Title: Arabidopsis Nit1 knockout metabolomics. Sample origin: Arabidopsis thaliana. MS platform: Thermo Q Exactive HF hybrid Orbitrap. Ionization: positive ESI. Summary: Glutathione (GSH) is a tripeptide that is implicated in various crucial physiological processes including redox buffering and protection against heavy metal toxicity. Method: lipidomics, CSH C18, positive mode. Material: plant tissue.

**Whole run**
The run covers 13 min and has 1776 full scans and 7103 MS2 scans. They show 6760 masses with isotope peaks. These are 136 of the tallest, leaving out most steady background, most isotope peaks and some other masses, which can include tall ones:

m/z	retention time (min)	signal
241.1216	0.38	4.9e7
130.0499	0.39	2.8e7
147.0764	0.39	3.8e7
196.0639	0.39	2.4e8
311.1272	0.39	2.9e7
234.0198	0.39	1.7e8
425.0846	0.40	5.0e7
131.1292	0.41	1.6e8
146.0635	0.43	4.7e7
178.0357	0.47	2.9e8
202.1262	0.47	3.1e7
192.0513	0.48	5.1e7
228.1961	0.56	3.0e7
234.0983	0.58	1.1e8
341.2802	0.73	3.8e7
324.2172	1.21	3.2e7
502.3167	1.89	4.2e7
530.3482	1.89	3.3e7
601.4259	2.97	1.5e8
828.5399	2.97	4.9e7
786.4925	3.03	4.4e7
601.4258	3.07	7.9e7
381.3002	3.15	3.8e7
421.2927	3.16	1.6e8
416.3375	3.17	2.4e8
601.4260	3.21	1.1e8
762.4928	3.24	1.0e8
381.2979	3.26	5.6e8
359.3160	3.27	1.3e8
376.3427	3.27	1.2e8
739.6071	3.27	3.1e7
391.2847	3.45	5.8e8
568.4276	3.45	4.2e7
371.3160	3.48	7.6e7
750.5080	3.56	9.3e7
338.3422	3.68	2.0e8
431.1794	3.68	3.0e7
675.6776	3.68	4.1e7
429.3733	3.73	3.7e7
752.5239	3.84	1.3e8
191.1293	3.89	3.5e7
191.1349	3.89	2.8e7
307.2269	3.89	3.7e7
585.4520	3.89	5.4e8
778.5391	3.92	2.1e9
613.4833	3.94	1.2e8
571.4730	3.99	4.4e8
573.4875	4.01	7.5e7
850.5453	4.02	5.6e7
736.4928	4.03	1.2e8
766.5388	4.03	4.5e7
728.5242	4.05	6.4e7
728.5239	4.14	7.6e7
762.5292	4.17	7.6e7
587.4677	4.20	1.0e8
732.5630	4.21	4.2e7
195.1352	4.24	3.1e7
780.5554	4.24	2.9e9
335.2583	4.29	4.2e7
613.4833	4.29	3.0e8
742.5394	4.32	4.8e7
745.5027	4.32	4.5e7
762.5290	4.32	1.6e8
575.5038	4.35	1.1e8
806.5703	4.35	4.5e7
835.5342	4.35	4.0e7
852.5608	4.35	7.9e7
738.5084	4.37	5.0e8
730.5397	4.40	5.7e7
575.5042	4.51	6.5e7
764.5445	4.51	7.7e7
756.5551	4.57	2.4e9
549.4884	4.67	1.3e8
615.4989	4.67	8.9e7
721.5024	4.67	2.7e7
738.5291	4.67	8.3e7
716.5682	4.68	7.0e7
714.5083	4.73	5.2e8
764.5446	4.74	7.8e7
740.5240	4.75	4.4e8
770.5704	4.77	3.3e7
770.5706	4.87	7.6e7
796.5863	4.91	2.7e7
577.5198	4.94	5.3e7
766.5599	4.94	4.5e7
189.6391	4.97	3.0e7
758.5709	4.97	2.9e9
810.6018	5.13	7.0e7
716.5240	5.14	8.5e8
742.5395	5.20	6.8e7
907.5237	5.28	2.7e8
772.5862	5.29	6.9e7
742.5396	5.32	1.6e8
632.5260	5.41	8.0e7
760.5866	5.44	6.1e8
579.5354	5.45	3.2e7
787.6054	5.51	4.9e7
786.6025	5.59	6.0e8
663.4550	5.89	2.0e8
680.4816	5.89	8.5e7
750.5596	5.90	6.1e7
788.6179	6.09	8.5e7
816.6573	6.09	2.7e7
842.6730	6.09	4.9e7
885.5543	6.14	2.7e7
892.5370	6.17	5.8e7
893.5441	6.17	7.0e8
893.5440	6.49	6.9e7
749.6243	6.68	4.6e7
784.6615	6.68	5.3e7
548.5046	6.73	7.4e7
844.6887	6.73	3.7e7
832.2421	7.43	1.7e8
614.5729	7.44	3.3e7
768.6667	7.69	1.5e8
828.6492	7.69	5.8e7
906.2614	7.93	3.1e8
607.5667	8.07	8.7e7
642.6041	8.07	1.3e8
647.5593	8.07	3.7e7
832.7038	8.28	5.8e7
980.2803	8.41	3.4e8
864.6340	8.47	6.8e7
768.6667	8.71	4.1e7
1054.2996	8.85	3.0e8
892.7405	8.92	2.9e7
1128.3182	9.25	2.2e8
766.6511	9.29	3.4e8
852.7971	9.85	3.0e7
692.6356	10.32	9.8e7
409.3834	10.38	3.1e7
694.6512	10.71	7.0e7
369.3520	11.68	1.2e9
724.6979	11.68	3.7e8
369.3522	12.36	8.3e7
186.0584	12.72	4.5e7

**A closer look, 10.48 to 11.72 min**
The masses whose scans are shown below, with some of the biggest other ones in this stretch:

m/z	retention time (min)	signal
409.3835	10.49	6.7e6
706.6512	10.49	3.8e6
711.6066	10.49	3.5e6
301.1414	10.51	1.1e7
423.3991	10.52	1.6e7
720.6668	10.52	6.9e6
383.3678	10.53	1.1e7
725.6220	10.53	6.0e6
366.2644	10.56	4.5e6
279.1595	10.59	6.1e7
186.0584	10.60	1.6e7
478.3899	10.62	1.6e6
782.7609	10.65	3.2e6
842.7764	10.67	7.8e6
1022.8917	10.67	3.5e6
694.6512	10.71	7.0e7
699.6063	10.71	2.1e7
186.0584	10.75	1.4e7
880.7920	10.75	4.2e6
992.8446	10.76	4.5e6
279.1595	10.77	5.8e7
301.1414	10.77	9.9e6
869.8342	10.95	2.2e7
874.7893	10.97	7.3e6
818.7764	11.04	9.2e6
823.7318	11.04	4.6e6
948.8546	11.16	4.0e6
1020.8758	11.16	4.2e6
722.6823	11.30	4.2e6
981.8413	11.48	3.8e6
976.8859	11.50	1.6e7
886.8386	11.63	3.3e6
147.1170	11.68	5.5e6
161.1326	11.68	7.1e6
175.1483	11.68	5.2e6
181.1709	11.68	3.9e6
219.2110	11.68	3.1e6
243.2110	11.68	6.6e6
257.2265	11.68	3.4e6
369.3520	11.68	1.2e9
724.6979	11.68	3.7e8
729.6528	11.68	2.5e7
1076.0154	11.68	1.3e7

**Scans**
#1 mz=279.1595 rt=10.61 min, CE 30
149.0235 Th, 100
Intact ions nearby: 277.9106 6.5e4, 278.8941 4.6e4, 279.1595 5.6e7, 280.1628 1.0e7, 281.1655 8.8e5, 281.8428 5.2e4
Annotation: Tentatively Dibutyl phthalate, CCCCOC(=O)c1ccccc1C(=O)OCCCC or a related isomer (C16H22O4, [M+H]+). Estimated probability 0.61. Likely class: Benzene and substituted derivatives.
Possible structures for C16H22O4 [M+H]+ (probability): Dibutyl phthalate, CCCCOC(=O)c1ccccc1C(=O)OCCCC: 0.48; Diisobutyl phthalate, CC(C)COC(=O)c1ccccc1C(=O)OCC(C)C: 0.07; Octyl hydrogen phthalate, CCCCCCCCOC(=O)c1ccccc1C(=O)O: 0.05; MEHP, CCCCC(CC)COC(=O)c1ccccc1C(=O)O: 0.04; not listed: 0.36
Assigned peaks: 149.0235 C8H5O3+ loss of C8H18O

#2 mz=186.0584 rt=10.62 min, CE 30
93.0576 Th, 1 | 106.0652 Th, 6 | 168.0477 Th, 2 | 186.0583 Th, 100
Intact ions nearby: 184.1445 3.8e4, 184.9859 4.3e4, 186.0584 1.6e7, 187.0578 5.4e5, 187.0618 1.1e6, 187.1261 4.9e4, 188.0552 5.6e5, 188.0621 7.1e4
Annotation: Tentative composition C8H12NO2S+. This spectrum alone may not be enough to confirm it. Estimated probability 0.82.
Assigned peaks: 93.0576 C6H7N+•; 106.0652 C7H8N+ loss of CH4O2S; 168.0477 C8H10NOS+ loss of H2O; 186.0583 C8H12NO2S+ precursor

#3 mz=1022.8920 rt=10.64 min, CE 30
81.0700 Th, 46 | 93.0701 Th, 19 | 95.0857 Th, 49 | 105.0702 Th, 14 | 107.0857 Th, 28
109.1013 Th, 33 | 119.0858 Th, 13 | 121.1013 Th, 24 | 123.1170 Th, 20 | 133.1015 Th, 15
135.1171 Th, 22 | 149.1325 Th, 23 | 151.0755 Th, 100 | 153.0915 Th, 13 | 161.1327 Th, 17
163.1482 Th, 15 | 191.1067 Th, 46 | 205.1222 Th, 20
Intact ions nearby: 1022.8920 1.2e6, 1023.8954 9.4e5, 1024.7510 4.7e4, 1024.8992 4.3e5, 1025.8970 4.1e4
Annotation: Fragments with one fitting formula: 163.1482 C12H19+, 161.1327 C12H17+, 153.0915 C9H13O2+, 151.0755 C9H11O2+, 149.1325 C11H17+, 135.1171 C10H15+, 133.1015 C10H13+, 123.1170 C9H15+, 121.1013 C9H13+, 119.0858 C9H11+, 109.1013 C8H13+, 107.0857 C8H11+, 105.0702 C8H9+, 95.0857 C7H11+, 93.0701 C7H9+, 81.0700 C6H9+.

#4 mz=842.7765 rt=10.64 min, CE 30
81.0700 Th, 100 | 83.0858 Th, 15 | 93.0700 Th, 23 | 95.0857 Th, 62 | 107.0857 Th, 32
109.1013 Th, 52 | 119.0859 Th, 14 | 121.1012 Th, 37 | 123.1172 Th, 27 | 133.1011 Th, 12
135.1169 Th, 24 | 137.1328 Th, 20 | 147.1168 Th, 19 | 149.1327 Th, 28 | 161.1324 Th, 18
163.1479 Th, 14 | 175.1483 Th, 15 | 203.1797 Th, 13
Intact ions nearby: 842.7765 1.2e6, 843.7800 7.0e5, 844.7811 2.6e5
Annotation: Tentative composition C58H100NO2+. Estimated probability 0.58.
Assigned peaks: 81.0700 C6H9+; 83.0858 C6H11+; 93.0700 C7H9+; 95.0857 C7H11+; 107.0857 C8H11+; 109.1013 C8H13+; 119.0859 C9H11+; 121.1012 C9H13+; 123.1172 C9H15+; 133.1011 C10H13+; 135.1169 C10H15+; 137.1328 C10H17+; 147.1168 C11H15+; 149.1327 C11H17+; 161.1324 C12H17+; 163.1479 C12H19+; 175.1483 C13H19+; 203.1797 C15H23+

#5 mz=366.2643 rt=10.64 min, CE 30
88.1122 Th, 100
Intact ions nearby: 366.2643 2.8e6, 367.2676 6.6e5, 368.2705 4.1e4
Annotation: Tentative composition C21H36NO4+. Estimated probability 0.80.
Assigned peaks: 88.1122 C5H14N+

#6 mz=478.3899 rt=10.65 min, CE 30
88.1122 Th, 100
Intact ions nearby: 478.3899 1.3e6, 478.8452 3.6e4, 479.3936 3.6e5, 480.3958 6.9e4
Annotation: The ion is C29H52NO4+. Estimated probability 0.91. Likely class: Steroids and steroid derivatives. A better scan would help confirm this.
Assigned peaks: 88.1122 C5H14N+

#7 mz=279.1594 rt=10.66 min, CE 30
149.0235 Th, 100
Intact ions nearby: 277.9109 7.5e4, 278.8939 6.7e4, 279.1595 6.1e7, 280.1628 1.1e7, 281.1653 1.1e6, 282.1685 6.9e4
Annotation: Tentatively Dibutyl phthalate, CCCCOC(=O)c1ccccc1C(=O)OCCCC or a related isomer (C16H22O4, [M+H]+). Estimated probability 0.61.
Possible structures for C16H22O4 [M+H]+ (probability): Dibutyl phthalate, CCCCOC(=O)c1ccccc1C(=O)OCCCC: 0.47; Diisobutyl phthalate, CC(C)COC(=O)c1ccccc1C(=O)OCC(C)C: 0.07; Octyl hydrogen phthalate, CCCCCCCCOC(=O)c1ccccc1C(=O)O: 0.05; MEHP, CCCCC(CC)COC(=O)c1ccccc1C(=O)O: 0.04; not listed: 0.37
Assigned peaks: 149.0235 C8H5O3+ loss of C8H18O

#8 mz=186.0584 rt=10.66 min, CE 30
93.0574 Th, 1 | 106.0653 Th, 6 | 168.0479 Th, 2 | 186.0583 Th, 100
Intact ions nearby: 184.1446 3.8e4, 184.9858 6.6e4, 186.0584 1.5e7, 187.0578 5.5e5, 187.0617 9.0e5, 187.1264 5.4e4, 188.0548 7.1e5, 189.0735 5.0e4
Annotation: Tentative composition C8H12NO2S+. This spectrum alone may not be enough to confirm it. Estimated probability 0.76.
Assigned peaks: 93.0574 C6H7N+•; 106.0653 C7H8N+ loss of CH4O2S; 168.0479 C8H10NOS+ loss of H2O; 186.0583 C8H12NO2S+ precursor

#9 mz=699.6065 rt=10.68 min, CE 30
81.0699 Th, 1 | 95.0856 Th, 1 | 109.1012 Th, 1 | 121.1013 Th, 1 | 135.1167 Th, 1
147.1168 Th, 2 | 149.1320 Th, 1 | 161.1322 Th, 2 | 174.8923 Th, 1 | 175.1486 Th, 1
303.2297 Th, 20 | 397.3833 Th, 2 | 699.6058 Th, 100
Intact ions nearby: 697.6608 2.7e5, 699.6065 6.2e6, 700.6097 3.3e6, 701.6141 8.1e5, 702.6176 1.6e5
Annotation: Likely SE 29:1/18:2, CCCCCC=CCC=CCCCCCCCC(=O)OC1CCC2(C)C(=CCC3C2CCC2(C)C(C(C)CCC(CC)C(C)C)CCC32)C1 or a close isomer (C47H80O2, [M+Na]+). Estimated probability 0.80.
Assigned peaks: 95.0856 C7H11+; 109.1012 C8H13+; 135.1167 C10H15+; 147.1168 C11H15+; 149.1320 C11H17+; 161.1322 C12H17+; 303.2297 C18H32NaO2+; 397.3833 C29H49+; 699.6058 C47H80NaO2+ precursor

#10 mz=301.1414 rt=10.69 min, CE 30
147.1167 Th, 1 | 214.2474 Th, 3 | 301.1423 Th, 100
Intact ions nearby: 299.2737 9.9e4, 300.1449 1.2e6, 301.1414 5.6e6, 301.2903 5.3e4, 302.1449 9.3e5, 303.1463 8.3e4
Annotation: The ion is C16H22NaO4+. Another ion of the same compound would help confirm this.

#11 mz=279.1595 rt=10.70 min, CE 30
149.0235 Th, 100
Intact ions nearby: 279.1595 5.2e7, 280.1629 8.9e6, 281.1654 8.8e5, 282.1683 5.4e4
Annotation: Tentatively Dibutyl phthalate, CCCCOC(=O)c1ccccc1C(=O)OCCCC or a related isomer (C16H22O4, [M+H]+). Estimated probability 0.64. Likely class: Benzene and substituted derivatives.
Possible structures for C16H22O4 [M+H]+ (probability): Dibutyl phthalate, CCCCOC(=O)c1ccccc1C(=O)OCCCC: 0.48; Diisobutyl phthalate, CC(C)COC(=O)c1ccccc1C(=O)OCC(C)C: 0.07; Octyl hydrogen phthalate, CCCCCCCCOC(=O)c1ccccc1C(=O)O: 0.05; MEHP, CCCCC(CC)COC(=O)c1ccccc1C(=O)O: 0.04; not listed: 0.36
Assigned peaks: 149.0235 C8H5O3+ loss of C8H18O

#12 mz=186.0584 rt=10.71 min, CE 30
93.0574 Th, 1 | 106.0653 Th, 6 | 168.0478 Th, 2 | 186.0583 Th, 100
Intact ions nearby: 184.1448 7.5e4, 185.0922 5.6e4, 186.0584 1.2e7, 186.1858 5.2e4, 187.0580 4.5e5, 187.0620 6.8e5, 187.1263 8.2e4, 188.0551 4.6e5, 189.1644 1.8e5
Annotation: Tentative composition C8H12NO2S+. This spectrum alone may not be enough to confirm it. Estimated probability 0.81.
Assigned peaks: 93.0574 C6H7N+•; 106.0653 C7H8N+ loss of CH4O2S; 168.0478 C8H10NOS+ loss of H2O; 186.0583 C8H12NO2S+ precursor

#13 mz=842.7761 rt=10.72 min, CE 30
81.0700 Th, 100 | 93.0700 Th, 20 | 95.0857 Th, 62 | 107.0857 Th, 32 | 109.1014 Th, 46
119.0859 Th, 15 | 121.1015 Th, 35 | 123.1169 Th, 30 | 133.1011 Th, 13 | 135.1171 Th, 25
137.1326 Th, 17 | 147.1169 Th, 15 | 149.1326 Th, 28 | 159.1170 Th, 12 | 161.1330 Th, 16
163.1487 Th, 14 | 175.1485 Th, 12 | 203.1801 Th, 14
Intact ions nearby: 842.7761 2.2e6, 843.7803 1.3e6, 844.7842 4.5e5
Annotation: Tentative composition C58H100NO2+. Estimated probability 0.58.
Assigned peaks: 81.0700 C6H9+; 93.0700 C7H9+; 95.0857 C7H11+; 107.0857 C8H11+; 109.1014 C8H13+; 119.0859 C9H11+; 121.1015 C9H13+; 123.1169 C9H15+; 133.1011 C10H13+; 135.1171 C10H15+; 137.1326 C10H17+; 147.1169 C11H15+; 149.1326 C11H17+; 159.1170 C12H15+; 161.1330 C12H17+; 163.1487 C12H19+; 175.1485 C13H19+; 203.1801 C15H23+

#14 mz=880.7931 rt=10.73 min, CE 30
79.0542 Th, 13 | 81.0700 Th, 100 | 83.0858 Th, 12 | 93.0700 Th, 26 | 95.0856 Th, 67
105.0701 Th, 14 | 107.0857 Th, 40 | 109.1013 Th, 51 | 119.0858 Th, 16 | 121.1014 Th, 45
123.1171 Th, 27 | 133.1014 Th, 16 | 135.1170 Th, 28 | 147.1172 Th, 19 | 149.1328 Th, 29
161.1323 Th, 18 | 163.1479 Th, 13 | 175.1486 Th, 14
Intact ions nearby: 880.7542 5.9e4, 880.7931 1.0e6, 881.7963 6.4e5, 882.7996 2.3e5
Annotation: Fragments with one fitting formula: 163.1479 C12H19+, 161.1323 C12H17+, 149.1328 C11H17+, 147.1172 C11H15+, 135.1170 C10H15+, 133.1014 C10H13+, 123.1171 C9H15+, 121.1014 C9H13+, 119.0858 C9H11+, 109.1013 C8H13+, 107.0857 C8H11+, 105.0701 C8H9+, 95.0856 C7H11+, 93.0700 C7H9+, 83.0858 C6H11+, 81.0700 C6H9+, 79.0542 C6H7+.

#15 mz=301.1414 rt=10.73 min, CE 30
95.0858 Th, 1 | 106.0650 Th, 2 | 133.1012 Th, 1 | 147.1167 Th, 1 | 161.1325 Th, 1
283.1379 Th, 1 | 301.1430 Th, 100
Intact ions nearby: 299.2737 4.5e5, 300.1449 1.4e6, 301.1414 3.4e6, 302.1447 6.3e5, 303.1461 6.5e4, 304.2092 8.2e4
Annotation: Tentative composition C16H22NaO4+. A better scan would help confirm this. Estimated probability 0.90.
Possible structures for C16H22O4 [M+Na]+ (probability): Dibutyl phthalate, CCCCOC(=O)c1ccccc1C(=O)OCCCC: 0.33; ditert-butyl benzene-1,4-dicarboxylate, CC(C)(C)OC(=O)c1ccc(C(=O)OC(C)(C)C)cc1: 0.03; not listed: 0.64
Assigned peaks: 95.0858 C7H11+; 133.1012 C10H13+ loss of C6H9NaO4; 147.1167 C11H15+ loss of C5H7NaO4; 161.1325 C12H17+ loss of C4H5NaO4; 301.1430 C16H22NaO4+ precursor

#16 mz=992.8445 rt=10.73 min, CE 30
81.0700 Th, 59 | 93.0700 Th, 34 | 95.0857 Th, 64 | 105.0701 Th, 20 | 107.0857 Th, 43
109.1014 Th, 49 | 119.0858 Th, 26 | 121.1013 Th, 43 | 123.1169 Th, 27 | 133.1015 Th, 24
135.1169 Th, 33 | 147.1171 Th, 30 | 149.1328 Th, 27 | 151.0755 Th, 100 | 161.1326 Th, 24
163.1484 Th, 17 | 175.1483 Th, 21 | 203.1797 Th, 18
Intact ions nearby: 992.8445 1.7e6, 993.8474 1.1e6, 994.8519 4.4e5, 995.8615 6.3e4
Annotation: Fragments with one fitting formula: 163.1484 C12H19+, 161.1326 C12H17+, 149.1328 C11H17+, 147.1171 C11H15+, 135.1169 C10H15+, 133.1015 C10H13+, 123.1169 C9H15+, 121.1013 C9H13+, 119.0858 C9H11+, 109.1014 C8H13+, 107.0857 C8H11+, 105.0701 C8H9+, 95.0857 C7H11+, 93.0700 C7H9+, 81.0700 C6H9+.

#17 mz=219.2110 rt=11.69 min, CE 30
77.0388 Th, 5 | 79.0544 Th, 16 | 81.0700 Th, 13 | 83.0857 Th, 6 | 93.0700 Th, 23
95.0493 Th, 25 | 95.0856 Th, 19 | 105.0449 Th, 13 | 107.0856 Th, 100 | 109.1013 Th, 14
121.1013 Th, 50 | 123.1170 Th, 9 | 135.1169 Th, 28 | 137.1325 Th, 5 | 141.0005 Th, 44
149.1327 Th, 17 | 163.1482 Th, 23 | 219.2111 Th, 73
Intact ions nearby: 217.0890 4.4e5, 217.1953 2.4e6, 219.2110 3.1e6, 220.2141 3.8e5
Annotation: The ion is C16H27+. Estimated probability 0.99.
Assigned peaks: 77.0388 C6H5+ loss of C10H22; 79.0544 C6H7+ loss of C10H20; 81.0700 C6H9+ loss of C10H18; 83.0857 C6H11+ loss of C10H16; 93.0700 C7H9+ loss of C9H18; 95.0856 C7H11+ loss of C9H16; 107.0856 C8H11+ loss of C8H16; 109.1013 C8H13+ loss of C8H14; 121.1013 C9H13+ loss of C7H14; 123.1170 C9H15+ loss of C7H12; 135.1169 C10H15+ loss of C6H12; 137.1325 C10H17+ loss of C6H10; 149.1327 C11H17+ loss of C5H10; 163.1482 C12H19+ loss of C4H8; 219.2111 C16H27+ precursor

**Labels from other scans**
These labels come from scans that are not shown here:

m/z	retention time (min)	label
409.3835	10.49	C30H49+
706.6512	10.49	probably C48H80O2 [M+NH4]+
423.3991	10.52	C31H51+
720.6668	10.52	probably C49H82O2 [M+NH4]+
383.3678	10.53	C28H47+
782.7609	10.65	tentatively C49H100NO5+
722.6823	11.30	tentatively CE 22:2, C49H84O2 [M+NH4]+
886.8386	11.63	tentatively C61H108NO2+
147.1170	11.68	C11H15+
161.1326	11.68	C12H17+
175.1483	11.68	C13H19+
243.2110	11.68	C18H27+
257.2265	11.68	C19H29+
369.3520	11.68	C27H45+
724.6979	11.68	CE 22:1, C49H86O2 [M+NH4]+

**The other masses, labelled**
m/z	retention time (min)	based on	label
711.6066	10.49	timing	probably [M+Na]+ of the molecule that gives 706.6512 (C48H80O2)
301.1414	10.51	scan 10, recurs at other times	probably C16H22NaO4+ (perhaps background, or a peak's tail)
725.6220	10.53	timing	probably [M+Na]+ of the molecule that gives 720.6668 (C49H82O2)
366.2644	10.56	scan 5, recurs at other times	tentatively C21H36NO4+ (perhaps background, or a peak's tail)
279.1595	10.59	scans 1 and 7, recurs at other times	tentatively Dibutyl phthalate or an isomer, C16H22O4 [M+H]+, usually a lab contaminant (perhaps background, or a peak's tail)
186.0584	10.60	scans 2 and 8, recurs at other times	tentatively C8H12NO2S+ (perhaps background, or a peak's tail)
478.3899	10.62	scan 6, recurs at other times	probably C29H52NO4+ (perhaps background, or a peak's tail)
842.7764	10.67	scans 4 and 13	tentatively C58H100NO2+
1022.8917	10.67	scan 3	unlabelled
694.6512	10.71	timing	probably [M+NH4]+ of the molecule that gives 699.6063 (likely SE 29:1/18:2 or an isomer)
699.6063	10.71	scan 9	likely SE 29:1/18:2 or an isomer, C47H80O2 [M+Na]+
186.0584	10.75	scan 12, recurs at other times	tentatively C8H12NO2S+ (perhaps background, or a peak's tail)
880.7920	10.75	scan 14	unlabelled
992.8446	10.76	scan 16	unlabelled
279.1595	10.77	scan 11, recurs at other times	tentatively Dibutyl phthalate or an isomer, C16H22O4 [M+H]+, usually a lab contaminant (perhaps background, or a peak's tail)
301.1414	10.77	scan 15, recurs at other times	tentatively C16H22NaO4+ (perhaps background, or a peak's tail)
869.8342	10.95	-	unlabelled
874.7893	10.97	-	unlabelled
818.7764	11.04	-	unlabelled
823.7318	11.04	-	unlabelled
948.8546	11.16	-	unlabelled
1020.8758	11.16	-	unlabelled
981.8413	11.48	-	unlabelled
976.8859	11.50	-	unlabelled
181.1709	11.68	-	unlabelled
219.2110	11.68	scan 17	C16H27+
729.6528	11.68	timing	probably [M+Na]+ of the molecule that gives 724.6979 (CE 22:1)
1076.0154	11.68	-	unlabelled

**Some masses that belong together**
- At 10.49 min, 2 masses probably come from one molecule, C48H80O2: 706.6512 [M+NH4]+ and 711.6066 [M+Na]+.
- At 10.52 min, 2 masses probably come from one molecule, C49H82O2: 720.6668 [M+NH4]+ and 725.6220 [M+Na]+.
- At 10.71 min, 2 masses probably come from one molecule, likely SE 29:1/18:2 or an isomer (C47H80O2): 699.6063 [M+Na]+ and 694.6512 [M+NH4]+.
- At 11.68 min, 2 masses probably come from one molecule, CE 22:1 (C49H86O2): 724.6979 [M+NH4]+ and 729.6528 [M+Na]+.